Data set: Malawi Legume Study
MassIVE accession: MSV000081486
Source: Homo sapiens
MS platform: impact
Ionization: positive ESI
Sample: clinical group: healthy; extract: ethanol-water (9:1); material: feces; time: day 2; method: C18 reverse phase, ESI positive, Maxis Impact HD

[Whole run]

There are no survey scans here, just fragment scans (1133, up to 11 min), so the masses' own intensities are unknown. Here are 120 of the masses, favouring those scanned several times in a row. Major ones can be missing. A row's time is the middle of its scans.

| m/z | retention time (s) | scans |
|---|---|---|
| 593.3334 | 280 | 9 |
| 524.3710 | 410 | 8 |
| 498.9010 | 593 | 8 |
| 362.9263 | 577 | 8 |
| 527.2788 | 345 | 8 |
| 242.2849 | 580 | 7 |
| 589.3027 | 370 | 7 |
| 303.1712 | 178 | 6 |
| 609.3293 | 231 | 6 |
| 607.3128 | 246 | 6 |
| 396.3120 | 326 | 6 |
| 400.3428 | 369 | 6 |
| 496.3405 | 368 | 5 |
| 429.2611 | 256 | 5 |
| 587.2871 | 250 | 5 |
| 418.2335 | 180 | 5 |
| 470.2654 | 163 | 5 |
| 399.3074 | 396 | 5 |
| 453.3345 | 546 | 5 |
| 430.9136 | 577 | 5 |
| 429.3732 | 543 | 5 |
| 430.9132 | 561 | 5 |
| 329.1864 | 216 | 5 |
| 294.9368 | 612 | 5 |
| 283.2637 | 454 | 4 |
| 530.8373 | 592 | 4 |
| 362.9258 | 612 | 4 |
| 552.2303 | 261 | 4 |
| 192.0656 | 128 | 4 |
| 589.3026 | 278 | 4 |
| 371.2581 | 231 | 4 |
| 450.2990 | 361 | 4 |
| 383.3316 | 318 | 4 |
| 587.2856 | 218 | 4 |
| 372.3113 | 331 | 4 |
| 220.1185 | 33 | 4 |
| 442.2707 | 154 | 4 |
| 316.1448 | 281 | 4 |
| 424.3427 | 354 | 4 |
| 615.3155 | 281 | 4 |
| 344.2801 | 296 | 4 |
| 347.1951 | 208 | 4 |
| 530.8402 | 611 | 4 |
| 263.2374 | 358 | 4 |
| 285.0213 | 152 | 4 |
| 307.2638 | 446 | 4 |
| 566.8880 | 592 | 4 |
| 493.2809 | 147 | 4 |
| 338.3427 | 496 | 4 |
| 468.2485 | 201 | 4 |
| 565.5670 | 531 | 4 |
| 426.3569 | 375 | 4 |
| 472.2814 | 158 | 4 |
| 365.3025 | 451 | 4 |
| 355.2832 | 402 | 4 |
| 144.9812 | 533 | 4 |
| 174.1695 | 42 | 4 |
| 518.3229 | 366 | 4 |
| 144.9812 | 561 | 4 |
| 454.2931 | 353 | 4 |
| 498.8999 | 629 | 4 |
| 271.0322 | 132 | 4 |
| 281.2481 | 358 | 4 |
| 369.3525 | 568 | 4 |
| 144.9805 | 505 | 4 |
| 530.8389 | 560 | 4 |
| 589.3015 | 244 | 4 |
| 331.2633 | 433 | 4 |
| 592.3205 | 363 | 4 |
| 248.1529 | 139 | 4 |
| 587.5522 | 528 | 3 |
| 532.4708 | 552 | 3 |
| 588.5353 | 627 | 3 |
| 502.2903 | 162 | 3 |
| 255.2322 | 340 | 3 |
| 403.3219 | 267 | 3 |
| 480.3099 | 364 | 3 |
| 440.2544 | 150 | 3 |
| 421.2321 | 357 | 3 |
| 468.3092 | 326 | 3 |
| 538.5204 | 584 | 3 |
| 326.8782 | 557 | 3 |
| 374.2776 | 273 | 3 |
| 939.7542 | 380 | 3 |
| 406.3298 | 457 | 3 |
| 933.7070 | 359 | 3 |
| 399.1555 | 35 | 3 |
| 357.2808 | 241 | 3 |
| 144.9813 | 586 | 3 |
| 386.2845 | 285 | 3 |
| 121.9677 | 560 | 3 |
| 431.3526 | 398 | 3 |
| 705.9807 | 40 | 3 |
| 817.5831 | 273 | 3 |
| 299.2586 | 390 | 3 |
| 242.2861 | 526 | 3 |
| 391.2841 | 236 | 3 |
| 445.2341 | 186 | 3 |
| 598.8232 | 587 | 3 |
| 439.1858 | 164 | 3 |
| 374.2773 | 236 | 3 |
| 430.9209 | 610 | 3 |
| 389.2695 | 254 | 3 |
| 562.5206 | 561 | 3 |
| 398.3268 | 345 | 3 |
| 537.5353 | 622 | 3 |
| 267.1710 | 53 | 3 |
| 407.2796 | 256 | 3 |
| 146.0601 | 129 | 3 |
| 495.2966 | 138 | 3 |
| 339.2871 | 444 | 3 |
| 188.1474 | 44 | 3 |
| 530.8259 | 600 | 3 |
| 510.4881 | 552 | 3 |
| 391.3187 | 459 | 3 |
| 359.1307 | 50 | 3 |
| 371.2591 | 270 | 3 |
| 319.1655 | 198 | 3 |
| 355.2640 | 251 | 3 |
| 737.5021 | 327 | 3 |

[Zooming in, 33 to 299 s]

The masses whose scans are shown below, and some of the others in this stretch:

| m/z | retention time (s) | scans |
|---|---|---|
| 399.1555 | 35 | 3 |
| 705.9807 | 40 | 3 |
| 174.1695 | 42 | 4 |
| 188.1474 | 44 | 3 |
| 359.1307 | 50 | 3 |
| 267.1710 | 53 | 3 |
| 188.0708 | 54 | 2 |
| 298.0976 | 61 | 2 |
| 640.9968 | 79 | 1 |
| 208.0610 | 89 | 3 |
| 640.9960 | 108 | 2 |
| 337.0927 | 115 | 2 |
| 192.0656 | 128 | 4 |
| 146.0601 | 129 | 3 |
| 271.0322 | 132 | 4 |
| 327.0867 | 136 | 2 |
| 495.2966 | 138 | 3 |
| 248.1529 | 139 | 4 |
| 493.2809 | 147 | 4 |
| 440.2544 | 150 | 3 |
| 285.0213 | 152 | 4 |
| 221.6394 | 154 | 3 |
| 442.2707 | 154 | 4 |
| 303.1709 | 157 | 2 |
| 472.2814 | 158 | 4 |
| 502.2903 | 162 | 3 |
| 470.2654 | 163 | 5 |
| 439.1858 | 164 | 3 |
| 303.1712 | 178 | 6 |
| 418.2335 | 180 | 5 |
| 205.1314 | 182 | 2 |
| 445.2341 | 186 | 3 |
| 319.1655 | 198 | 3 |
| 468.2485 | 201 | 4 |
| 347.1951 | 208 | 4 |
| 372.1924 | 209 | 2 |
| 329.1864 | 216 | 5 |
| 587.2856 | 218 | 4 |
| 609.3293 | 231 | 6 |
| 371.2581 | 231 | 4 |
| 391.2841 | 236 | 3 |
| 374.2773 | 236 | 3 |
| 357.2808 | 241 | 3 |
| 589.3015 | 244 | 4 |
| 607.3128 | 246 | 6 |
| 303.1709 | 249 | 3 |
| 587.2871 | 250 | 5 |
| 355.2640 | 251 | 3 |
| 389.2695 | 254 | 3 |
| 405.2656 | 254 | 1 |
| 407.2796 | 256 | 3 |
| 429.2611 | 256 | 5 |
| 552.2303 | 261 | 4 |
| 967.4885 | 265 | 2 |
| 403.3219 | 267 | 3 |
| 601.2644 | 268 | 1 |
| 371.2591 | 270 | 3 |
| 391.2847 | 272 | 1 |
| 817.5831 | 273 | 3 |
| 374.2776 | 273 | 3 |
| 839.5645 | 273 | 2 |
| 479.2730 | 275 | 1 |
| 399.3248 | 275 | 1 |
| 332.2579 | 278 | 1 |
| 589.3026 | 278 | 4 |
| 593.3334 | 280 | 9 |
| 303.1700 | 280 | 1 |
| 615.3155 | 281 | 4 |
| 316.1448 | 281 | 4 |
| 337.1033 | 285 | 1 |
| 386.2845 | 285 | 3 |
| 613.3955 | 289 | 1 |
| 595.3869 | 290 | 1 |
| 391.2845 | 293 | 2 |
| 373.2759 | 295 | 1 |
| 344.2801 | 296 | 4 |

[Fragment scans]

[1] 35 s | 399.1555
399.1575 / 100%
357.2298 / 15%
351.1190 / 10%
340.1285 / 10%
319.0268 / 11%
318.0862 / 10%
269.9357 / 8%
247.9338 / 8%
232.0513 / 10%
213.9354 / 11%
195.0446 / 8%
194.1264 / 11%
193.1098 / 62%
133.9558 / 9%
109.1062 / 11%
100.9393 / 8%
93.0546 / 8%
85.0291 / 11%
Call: By mass alone: 93.0546 C3H9O3+, 85.0291 C4H5O2+. No confident formula. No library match.

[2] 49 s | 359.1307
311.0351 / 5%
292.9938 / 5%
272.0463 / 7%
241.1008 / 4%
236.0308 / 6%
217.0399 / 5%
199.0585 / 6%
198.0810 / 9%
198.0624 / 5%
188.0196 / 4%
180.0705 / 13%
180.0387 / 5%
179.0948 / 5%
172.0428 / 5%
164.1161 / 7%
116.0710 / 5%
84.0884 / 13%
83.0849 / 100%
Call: Tentatively Cyclamate, O=S(=O)(O)NC1CCCCC1 (C6H13NO3S, [2M+H]+). Another ion of the same compound would help confirm this.
Peak formulas, by exact mass: 241.1008 C11H17N2O2S+; 198.0624 C6H16NO2S2+; 172.0428 C7H10NO2S+; 116.0710 C5H10NO2+; 83.0849 C6H11+

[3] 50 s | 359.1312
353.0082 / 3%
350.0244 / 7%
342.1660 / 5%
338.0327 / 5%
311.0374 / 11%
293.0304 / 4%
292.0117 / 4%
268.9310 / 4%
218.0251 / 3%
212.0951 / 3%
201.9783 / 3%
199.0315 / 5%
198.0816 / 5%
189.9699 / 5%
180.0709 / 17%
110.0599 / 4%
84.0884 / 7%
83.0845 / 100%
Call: Ion formula probably C12H27N2O6S2+. Another ion of the same compound would help confirm this.

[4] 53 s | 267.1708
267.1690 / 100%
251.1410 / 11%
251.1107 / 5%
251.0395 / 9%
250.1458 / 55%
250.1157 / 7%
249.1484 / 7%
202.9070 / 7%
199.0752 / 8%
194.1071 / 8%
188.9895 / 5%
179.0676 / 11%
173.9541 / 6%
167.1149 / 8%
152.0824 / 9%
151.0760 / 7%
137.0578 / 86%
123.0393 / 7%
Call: The ion is C14H23N2O3+. A better scan would help confirm this.

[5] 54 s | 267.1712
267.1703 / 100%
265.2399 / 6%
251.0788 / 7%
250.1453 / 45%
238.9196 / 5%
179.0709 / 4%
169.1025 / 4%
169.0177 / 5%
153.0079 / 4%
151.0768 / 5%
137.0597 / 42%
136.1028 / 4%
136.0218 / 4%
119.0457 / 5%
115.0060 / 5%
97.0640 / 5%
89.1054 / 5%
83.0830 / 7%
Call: Ion formula probably C14H23N2O3+.

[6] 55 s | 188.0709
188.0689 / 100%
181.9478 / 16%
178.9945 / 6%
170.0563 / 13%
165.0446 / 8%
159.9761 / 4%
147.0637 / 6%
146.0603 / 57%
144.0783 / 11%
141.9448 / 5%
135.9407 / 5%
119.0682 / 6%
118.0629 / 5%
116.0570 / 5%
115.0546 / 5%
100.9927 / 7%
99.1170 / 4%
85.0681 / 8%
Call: Losses from the precursor: C2H2O to 146.0603. By mass alone: 115.0546 C9H7+. Candidate ion formulas, none certain: C11H10NO2+, score 0.09. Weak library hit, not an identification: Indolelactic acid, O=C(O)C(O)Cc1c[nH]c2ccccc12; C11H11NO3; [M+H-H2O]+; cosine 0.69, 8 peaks.

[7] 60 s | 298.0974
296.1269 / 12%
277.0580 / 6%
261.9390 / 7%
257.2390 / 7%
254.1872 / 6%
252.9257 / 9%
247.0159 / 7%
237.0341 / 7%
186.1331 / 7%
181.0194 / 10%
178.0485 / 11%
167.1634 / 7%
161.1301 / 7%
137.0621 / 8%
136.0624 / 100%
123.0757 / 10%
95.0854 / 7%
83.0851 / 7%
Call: Tentatively 5'-methylthioadenosine, CSCC1OC(n2cnc3c(N)ncnc32)C(O)C1O (C11H15N5O3S, [M+H]+). A better scan would help confirm this.
Chance of each structure for C11H15N5O3S [M+H]+: 5'-methylthioadenosine, CSCC1OC(n2cnc3c(N)ncnc32)C(O)C1O (0.52); CSC1C(O)C(CO)OC1n1cnc2c(N)ncnc21 (0.11); CC1(n2cnc3c(N)ncnc32)OC(CO)C(O)C1S (0.04); other (0.33)
Peak formulas, by exact mass: 181.0194 C8H7NO2S+•; 178.0485 C7H6N4O2+•; 136.0624 C5H6N5+; 123.0757 C3H11N2O3+; 95.0854 C7H11+; 83.0851 C6H11+

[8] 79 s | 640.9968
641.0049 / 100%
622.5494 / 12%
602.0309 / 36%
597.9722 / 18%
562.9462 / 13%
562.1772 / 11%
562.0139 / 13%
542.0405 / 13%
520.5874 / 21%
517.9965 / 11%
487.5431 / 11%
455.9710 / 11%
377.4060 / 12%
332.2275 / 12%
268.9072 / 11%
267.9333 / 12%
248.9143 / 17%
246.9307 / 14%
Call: Likely inorganic or metal-containing ion.

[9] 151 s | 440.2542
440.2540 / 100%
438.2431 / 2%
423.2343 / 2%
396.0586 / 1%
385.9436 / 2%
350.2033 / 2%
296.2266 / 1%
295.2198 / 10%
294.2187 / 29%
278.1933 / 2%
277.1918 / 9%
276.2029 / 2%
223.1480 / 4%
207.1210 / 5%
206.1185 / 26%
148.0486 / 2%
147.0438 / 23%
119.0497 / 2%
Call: Likely formula C25H33N3O4 ([M+H]+, ion C25H34N3O4+). Likely class: Cinnamic acids and derivatives.
Chance of each structure for C25H33N3O4 [M+H]+: NCCCCN(CCCNC(=O)CCc1ccc(O)cc1)C(=O)C=Cc1ccc(O)cc1 (in silico) (0.13); O=C(C=Cc1ccc(O)cc1)NCCCCNCCCNC(=O)CCc1ccc(O)cc1 (in silico) (0.09); other (0.78)
Peak formulas, by exact mass: 440.2540 precursor; 277.1918 C16H25N2O2+; 223.1480 C17H19+; 147.0438 C9H7O2+; 119.0497 C8H7O+

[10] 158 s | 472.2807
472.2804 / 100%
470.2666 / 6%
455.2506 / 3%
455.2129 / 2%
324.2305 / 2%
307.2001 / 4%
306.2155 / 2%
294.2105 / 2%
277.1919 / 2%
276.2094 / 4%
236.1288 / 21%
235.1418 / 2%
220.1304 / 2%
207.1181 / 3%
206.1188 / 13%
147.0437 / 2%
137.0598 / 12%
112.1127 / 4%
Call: Likely formula C26H37N3O5 ([M+H]+, ion C26H38N3O5+). Likely class: Phenols.
Peak formulas, by exact mass: 472.2804 precursor; 324.2305 C19H32O4+•; 277.1919 C16H25N2O2+; 276.2094 C18H28O2+•; 236.1288 C13H18NO3+; 147.0437 C9H7O2+; 137.0598 C8H9O2+; 112.1127 C7H14N+

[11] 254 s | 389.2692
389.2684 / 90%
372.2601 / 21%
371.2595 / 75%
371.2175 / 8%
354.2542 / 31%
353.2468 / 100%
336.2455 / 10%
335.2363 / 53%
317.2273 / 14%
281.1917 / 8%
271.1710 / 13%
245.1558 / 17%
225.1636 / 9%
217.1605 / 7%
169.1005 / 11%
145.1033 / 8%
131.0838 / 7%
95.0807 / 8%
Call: The ion is C24H37O4+. Likely class: Steroids and steroid derivatives.
Peak formulas, by exact mass: 389.2684 precursor; 371.2595 C24H35O3+ (loss of H2O); 354.2542 C24H34O2+•; 353.2468 C24H33O2+ (loss of 2 H2O); 336.2455 C24H32O+•; 335.2363 C24H31O+ (loss of 3 H2O); 317.2273 C24H29+; 225.1636 C17H21+; 169.1005 C13H13+

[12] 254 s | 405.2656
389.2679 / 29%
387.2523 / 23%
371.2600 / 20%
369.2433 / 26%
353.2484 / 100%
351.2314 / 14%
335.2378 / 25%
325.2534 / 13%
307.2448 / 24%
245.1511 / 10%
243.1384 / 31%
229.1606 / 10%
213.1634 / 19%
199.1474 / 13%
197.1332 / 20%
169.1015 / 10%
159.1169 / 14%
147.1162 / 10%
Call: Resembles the [M+H]+ spectrum of a known compound (C=CCCCCOC(=O)CCC(C)C1CCC2C3C(O)CC4CC(O)CCC4(C)C3CC(=O)C12C, m/z 489.3575); the precursor differs by -C6H12. Ion C24H37O5+, neutral C24H36O5. The formula is firmer than the structure.
Peak formulas, by exact mass: 387.2523 C24H35O4+ (loss of H2O); 369.2433 C24H33O3+ (loss of 2 H2O); 351.2314 C24H31O2+ (loss of 3 H2O); 325.2534 C23H33O+ (loss of CH4O4); 243.1384 C16H19O2+; 213.1634 C16H21+; 199.1474 C15H19+; 197.1332 C15H17+; 169.1015 C13H13+; 159.1169 C12H15+; 147.1162 C11H15+

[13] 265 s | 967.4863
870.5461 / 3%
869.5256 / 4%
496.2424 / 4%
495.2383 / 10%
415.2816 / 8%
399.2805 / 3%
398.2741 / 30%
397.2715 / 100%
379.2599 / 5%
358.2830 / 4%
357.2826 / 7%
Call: The ion is C48H80NaO14S2+. Likely class: Steroids and steroid derivatives.
Peak formulas, by exact mass: 415.2816 C24H40NaO4+; 397.2715 C24H38NaO3+; 379.2599 C24H36NaO2+; 357.2826 C21H41O2S+

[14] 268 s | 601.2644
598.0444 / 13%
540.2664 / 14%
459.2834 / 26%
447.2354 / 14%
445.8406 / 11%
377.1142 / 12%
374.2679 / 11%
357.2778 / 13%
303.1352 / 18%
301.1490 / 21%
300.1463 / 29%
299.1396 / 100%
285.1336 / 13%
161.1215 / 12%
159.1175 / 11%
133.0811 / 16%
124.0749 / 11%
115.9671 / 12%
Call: Likely formula C33H36N4O7 ([M+H]+, ion C33H37N4O7+). Likely class: Tetrapyrroles and derivatives. A better scan would help confirm this.
Peak formulas, by exact mass: 377.1142 C21H17N2O5+; 303.1352 C16H19N2O4+; 300.1463 C17H20N2O3+•; 299.1396 C17H19N2O3+; 159.1175 C12H15+; 124.0749 C7H10NO+

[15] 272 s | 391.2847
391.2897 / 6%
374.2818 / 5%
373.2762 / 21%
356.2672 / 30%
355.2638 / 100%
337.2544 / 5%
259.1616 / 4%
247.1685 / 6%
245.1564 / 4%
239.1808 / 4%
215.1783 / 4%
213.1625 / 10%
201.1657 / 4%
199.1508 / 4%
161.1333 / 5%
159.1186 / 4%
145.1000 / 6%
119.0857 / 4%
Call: Likely formula C24H38O4 ([M+H]+, ion C24H39O4+). A better scan would help confirm this.
Peak formulas, by exact mass: 355.2638 C24H35O2+ (loss of 2 H2O); 247.1685 C16H23O2+; 161.1333 C12H17+; 119.0857 C9H11+

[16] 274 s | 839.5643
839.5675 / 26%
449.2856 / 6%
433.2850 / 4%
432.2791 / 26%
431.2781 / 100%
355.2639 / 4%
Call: The ion is C48H80NaO10+. Likely class: Steroids and steroid derivatives.
Peak formulas, by exact mass: 839.5675 precursor; 355.2639 C24H35O2+

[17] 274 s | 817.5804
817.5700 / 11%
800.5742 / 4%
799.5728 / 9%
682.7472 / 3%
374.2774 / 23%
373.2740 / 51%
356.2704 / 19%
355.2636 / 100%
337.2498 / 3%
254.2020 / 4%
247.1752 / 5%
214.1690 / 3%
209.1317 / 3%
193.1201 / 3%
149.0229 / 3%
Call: Ion formula probably C48H81O10+.
Peak formulas, by exact mass: 799.5728 C48H79O9+ (loss of H2O); 373.2740 C24H37O3+; 356.2704 C24H36O2+•; 355.2636 C24H35O2+

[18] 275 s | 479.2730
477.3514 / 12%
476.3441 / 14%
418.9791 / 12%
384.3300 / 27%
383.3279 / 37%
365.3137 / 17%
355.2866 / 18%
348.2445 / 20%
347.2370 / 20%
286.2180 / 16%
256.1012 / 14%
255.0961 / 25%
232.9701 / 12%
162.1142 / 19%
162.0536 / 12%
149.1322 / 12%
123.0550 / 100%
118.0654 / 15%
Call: By mass alone: 149.1322 C11H17+, 118.0654 C8H8N+. No confident formula. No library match.

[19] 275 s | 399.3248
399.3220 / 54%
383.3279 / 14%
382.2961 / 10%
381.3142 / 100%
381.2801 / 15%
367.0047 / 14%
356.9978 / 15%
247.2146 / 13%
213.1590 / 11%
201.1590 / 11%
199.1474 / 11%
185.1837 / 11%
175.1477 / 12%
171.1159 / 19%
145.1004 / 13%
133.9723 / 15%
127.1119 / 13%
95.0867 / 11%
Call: Losses from the precursor: H2O to 381.3142. Candidate ion formulas, none certain: C27H43O2+, score 0.89. Under C27H43O2+: fragment formulas: 381.3142 C27H41O+, 199.1474 C15H19+, 175.1477 C13H19+, 171.1159 C13H15+, 145.1004 C11H13+, 127.1119 C8H15O+. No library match.

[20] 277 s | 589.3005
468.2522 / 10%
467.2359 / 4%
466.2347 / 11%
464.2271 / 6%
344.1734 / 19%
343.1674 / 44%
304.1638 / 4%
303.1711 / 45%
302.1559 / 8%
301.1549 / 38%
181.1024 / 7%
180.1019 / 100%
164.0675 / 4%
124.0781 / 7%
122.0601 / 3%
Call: Likely formula C33H40N4O6 ([M+H]+, ion C33H41N4O6+). Likely class: Tetrapyrroles and derivatives.
Chance of each structure for C33H40N4O6 [M+H]+: C=CC1=C(C)C(Cc2[nH]c(Cc3[nH]c(CC4NC(=O)C(C)=C4C=C)c(C)c3CCC(=O)O)c(CCC(=O)O)c2C)NC1=O (0.40); C=CC1=C(C)C(Cc2[nH]c(Cc3[nH]c(CC4NC(=O)C(C=C)=C4C)c(C)c3CCC(=O)O)c(CCC(=O)O)c2C)NC1=O (in silico) (0.03); other (0.57)
Peak formulas, by exact mass: 468.2522 C31H34NO3+; 466.2347 C26H32N3O5+; 343.1674 C22H21N3O+•; 303.1711 C17H23N2O3+; 301.1549 C17H21N2O3+; 180.1019 C10H14NO2+; 164.0675 C4H10N3O4+

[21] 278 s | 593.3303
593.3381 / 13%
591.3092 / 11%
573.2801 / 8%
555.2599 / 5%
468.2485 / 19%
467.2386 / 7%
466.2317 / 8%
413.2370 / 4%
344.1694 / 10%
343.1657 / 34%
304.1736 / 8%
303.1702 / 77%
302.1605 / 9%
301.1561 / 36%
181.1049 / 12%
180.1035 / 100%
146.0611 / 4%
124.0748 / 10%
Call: Likely formula C33H44N4O6 ([M+H]+, ion C33H45N4O6+). Likely class: Tetrapyrroles and derivatives.
Chance of each structure for C33H44N4O6 [M+H]+: Urobilinogen, CCC1=C(C)C(Cc2[nH]c(Cc3[nH]c(CC4NC(=O)C(C)=C4CC)c(C)c3CCC(=O)O)c(CCC(=O)O)c2C)NC1=O (0.47); CCC1=C(C)C(Cc2[nH]c(Cc3[nH]c(CC4NC(=O)C(CC)=C4C)c(C)c3CCC(=O)O)c(CCC(=O)O)c2C)NC1=O (0.14); other (0.39)
Peak formulas, by exact mass: 593.3381 precursor; 468.2485 C26H34N3O5+; 466.2317 C26H32N3O5+; 343.1657 C19H23N2O4+; 303.1702 C17H23N2O3+; 301.1561 C20H19N3+•; 124.0748 C7H10NO+

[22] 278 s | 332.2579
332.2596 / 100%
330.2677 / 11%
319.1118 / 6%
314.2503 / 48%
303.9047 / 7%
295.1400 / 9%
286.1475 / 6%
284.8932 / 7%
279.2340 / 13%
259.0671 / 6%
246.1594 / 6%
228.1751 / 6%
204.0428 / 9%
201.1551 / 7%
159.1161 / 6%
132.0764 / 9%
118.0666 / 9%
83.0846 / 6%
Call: Ion formula probably C21H34NO2+. A better scan would help confirm this.

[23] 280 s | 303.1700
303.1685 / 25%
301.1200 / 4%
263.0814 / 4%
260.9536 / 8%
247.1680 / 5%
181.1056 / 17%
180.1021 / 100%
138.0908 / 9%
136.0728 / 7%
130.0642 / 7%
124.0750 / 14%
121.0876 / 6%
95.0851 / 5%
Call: Ion formula probably C17H23N2O3+.
Peak formulas, by exact mass: 303.1685 precursor; 247.1680 C16H23O2+ (loss of CN2O); 180.1021 C10H14NO2+; 138.0908 C8H12NO+; 130.0642 C9H8N+; 124.0750 C7H10NO+; 95.0851 C7H11+

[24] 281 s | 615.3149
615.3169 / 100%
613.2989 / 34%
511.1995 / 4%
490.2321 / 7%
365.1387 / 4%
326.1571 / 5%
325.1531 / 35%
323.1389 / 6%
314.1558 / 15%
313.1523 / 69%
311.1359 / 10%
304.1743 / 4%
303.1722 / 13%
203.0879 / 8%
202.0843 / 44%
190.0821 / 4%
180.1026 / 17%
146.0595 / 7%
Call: Comes out with scan 21, and together they fit one molecule, C33H44N4O6, as [M+H]+ there and [M+Na]+ here. So this ion is probably C33H44N4NaO6+.
Chance of each structure for C33H44N4O6 [M+Na]+: CCC1=C(C)C(Cc2[nH]c(Cc3[nH]c(CC4NC(=O)C(CC)=C4C)c(C)c3CCC(=O)O)c(CCC(=O)O)c2C)NC1=O (0.27); Urobilinogen, CCC1=C(C)C(Cc2[nH]c(Cc3[nH]c(CC4NC(=O)C(C)=C4CC)c(C)c3CCC(=O)O)c(CCC(=O)O)c2C)NC1=O (0.26); other (0.47)
Peak formulas, by exact mass: 615.3169 precursor; 323.1389 C19H19N2O3+; 313.1523 C16H22N2NaO3+; 303.1722 C20H24NaO+; 202.0843 C10H13NNaO2+; 190.0821 C6H12N3O4+; 180.1026 C10H14NO2+; 146.0595 C9H8NO+

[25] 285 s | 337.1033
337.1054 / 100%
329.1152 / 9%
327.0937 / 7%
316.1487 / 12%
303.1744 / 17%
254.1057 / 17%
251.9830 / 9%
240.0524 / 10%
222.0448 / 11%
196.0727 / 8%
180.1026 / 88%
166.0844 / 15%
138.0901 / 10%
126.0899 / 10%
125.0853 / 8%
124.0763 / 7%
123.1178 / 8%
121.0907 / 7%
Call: Ion formula probably C18H18NaO5+. Another ion of the same compound would help confirm this.

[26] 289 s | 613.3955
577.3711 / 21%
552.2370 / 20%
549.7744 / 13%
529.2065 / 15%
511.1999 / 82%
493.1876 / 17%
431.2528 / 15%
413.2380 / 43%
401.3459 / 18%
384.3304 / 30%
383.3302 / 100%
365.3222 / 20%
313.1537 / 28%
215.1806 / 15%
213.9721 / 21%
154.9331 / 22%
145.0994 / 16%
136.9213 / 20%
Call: Ion formula probably C33H57O10+. Some main peaks are unassigned, so the spectrum may be mixed.

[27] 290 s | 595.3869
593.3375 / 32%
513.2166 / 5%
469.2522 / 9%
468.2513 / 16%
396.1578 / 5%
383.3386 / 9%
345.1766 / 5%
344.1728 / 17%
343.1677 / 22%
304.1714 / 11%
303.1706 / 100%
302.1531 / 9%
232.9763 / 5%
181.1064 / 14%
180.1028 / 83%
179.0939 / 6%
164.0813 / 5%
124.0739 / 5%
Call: Ion formula probably C33H55O9+. A better scan would help confirm this. Some main peaks are unassigned, so the spectrum may be mixed.

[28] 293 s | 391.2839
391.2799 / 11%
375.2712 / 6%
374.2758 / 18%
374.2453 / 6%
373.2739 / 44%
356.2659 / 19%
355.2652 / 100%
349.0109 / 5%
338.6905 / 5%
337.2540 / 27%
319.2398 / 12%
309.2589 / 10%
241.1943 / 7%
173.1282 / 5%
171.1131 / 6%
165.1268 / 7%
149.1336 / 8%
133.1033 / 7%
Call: The ion is C24H39O4+. A better scan would help confirm this.

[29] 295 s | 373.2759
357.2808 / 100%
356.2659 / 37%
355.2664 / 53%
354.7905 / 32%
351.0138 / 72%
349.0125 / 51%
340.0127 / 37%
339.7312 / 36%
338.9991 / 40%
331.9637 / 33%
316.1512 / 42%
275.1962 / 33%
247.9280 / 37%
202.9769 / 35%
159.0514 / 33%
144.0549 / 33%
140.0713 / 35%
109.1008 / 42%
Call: The ion is C24H37O3+. A better scan would help confirm this. Some main peaks are unassigned, so the spectrum may be mixed.

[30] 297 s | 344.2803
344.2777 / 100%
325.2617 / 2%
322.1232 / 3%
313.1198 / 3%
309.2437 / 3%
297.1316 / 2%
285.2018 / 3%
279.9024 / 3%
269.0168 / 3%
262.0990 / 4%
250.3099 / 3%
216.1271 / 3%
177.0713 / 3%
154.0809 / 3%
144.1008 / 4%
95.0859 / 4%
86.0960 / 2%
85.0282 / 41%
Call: The ion is C19H38NO4+. Likely class: Fatty Acyls.
Peak formulas, by exact mass: 344.2777 precursor; 309.2437 C19H33O3+ (loss of H2O + NH3); 95.0859 C7H11+; 86.0960 C5H12N+; 85.0282 C4H5O2+

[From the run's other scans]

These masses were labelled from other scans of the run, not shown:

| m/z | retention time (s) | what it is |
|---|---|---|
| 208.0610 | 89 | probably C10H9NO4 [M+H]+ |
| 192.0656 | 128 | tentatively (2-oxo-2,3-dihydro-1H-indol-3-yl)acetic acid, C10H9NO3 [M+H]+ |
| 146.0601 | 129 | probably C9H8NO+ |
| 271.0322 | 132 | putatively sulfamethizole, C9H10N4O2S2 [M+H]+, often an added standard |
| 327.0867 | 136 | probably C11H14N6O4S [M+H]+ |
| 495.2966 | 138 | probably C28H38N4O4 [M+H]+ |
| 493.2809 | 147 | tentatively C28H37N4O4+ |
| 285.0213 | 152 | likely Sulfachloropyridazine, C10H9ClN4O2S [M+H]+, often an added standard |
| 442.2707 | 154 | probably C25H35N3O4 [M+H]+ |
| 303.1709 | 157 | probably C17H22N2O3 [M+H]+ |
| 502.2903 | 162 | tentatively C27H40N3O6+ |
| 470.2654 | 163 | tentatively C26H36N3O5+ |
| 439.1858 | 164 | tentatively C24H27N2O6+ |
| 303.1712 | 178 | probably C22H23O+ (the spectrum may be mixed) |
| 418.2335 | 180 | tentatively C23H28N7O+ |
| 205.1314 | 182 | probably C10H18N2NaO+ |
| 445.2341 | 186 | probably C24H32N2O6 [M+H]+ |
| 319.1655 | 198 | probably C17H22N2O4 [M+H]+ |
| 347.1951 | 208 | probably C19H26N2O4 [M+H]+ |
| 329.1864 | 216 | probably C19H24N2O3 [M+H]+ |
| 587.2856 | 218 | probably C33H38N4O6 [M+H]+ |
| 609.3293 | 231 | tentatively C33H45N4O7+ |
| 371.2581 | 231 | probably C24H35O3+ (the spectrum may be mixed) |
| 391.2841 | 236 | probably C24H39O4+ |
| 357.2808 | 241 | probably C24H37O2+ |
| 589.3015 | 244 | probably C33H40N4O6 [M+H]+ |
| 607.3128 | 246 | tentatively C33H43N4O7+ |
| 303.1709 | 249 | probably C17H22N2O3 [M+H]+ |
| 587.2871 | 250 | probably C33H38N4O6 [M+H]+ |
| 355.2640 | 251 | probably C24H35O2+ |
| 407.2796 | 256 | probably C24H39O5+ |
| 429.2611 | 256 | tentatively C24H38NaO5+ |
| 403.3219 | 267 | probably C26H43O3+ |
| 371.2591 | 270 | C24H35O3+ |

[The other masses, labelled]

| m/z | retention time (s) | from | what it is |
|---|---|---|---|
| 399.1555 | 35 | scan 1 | not assigned |
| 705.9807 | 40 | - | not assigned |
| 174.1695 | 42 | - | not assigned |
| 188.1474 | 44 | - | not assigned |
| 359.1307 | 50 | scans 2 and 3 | tentatively Cyclamate, C6H13NO3S [2M+H]+ |
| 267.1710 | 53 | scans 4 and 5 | probably C14H23N2O3+ |
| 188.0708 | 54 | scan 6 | not assigned |
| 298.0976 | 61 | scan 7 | tentatively 5'-methylthioadenosine, C11H15N5O3S [M+H]+ |
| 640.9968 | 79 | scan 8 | probably an inorganic or metal-containing ion |
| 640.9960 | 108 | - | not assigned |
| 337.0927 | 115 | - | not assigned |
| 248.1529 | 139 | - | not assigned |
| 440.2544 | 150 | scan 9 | probably C25H33N3O4 [M+H]+ |
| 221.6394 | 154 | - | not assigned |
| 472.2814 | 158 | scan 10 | probably C26H37N3O5 [M+H]+ |
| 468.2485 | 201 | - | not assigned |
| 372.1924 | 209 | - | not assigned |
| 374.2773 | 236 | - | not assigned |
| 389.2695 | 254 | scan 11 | C24H37O4+ |
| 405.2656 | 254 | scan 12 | probably C24H36O5 [M+H]+ |
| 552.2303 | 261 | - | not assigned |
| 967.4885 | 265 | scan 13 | C48H80NaO14S2+ |
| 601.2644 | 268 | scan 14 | probably C33H36N4O7 [M+H]+ |
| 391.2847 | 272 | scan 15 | probably C24H38O4 [M+H]+ |
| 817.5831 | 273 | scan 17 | tentatively C48H81O10+ |
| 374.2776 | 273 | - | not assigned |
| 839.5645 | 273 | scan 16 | C48H80NaO10+ |
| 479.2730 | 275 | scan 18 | not assigned |
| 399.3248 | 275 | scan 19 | not assigned |
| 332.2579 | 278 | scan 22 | tentatively C21H34NO2+ |
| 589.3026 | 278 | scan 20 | probably C33H40N4O6 [M+H]+ |
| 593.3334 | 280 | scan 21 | probably C33H44N4O6 [M+H]+ |
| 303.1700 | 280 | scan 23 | tentatively C17H23N2O3+ |
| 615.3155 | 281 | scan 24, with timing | probably [M+Na]+ of the molecule that gives 593.3334 (C33H44N4O6) |
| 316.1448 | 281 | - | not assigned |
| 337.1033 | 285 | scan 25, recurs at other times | tentatively C18H18NaO5+ (perhaps background, or a peak's tail) |
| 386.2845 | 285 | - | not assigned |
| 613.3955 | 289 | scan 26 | tentatively C33H57O10+ (the spectrum may be mixed) |
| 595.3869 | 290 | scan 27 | tentatively C33H55O9+ (the spectrum may be mixed) |
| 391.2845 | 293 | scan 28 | probably C24H39O4+ |
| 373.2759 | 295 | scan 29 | probably C24H37O3+ (the spectrum may be mixed) |
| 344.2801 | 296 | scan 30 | C19H38NO4+ |

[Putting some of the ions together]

- At 280 s, 2 masses probably come from one molecule, C33H44N4O6: 593.3334 [M+H]+ and 615.3155 [M+Na]+.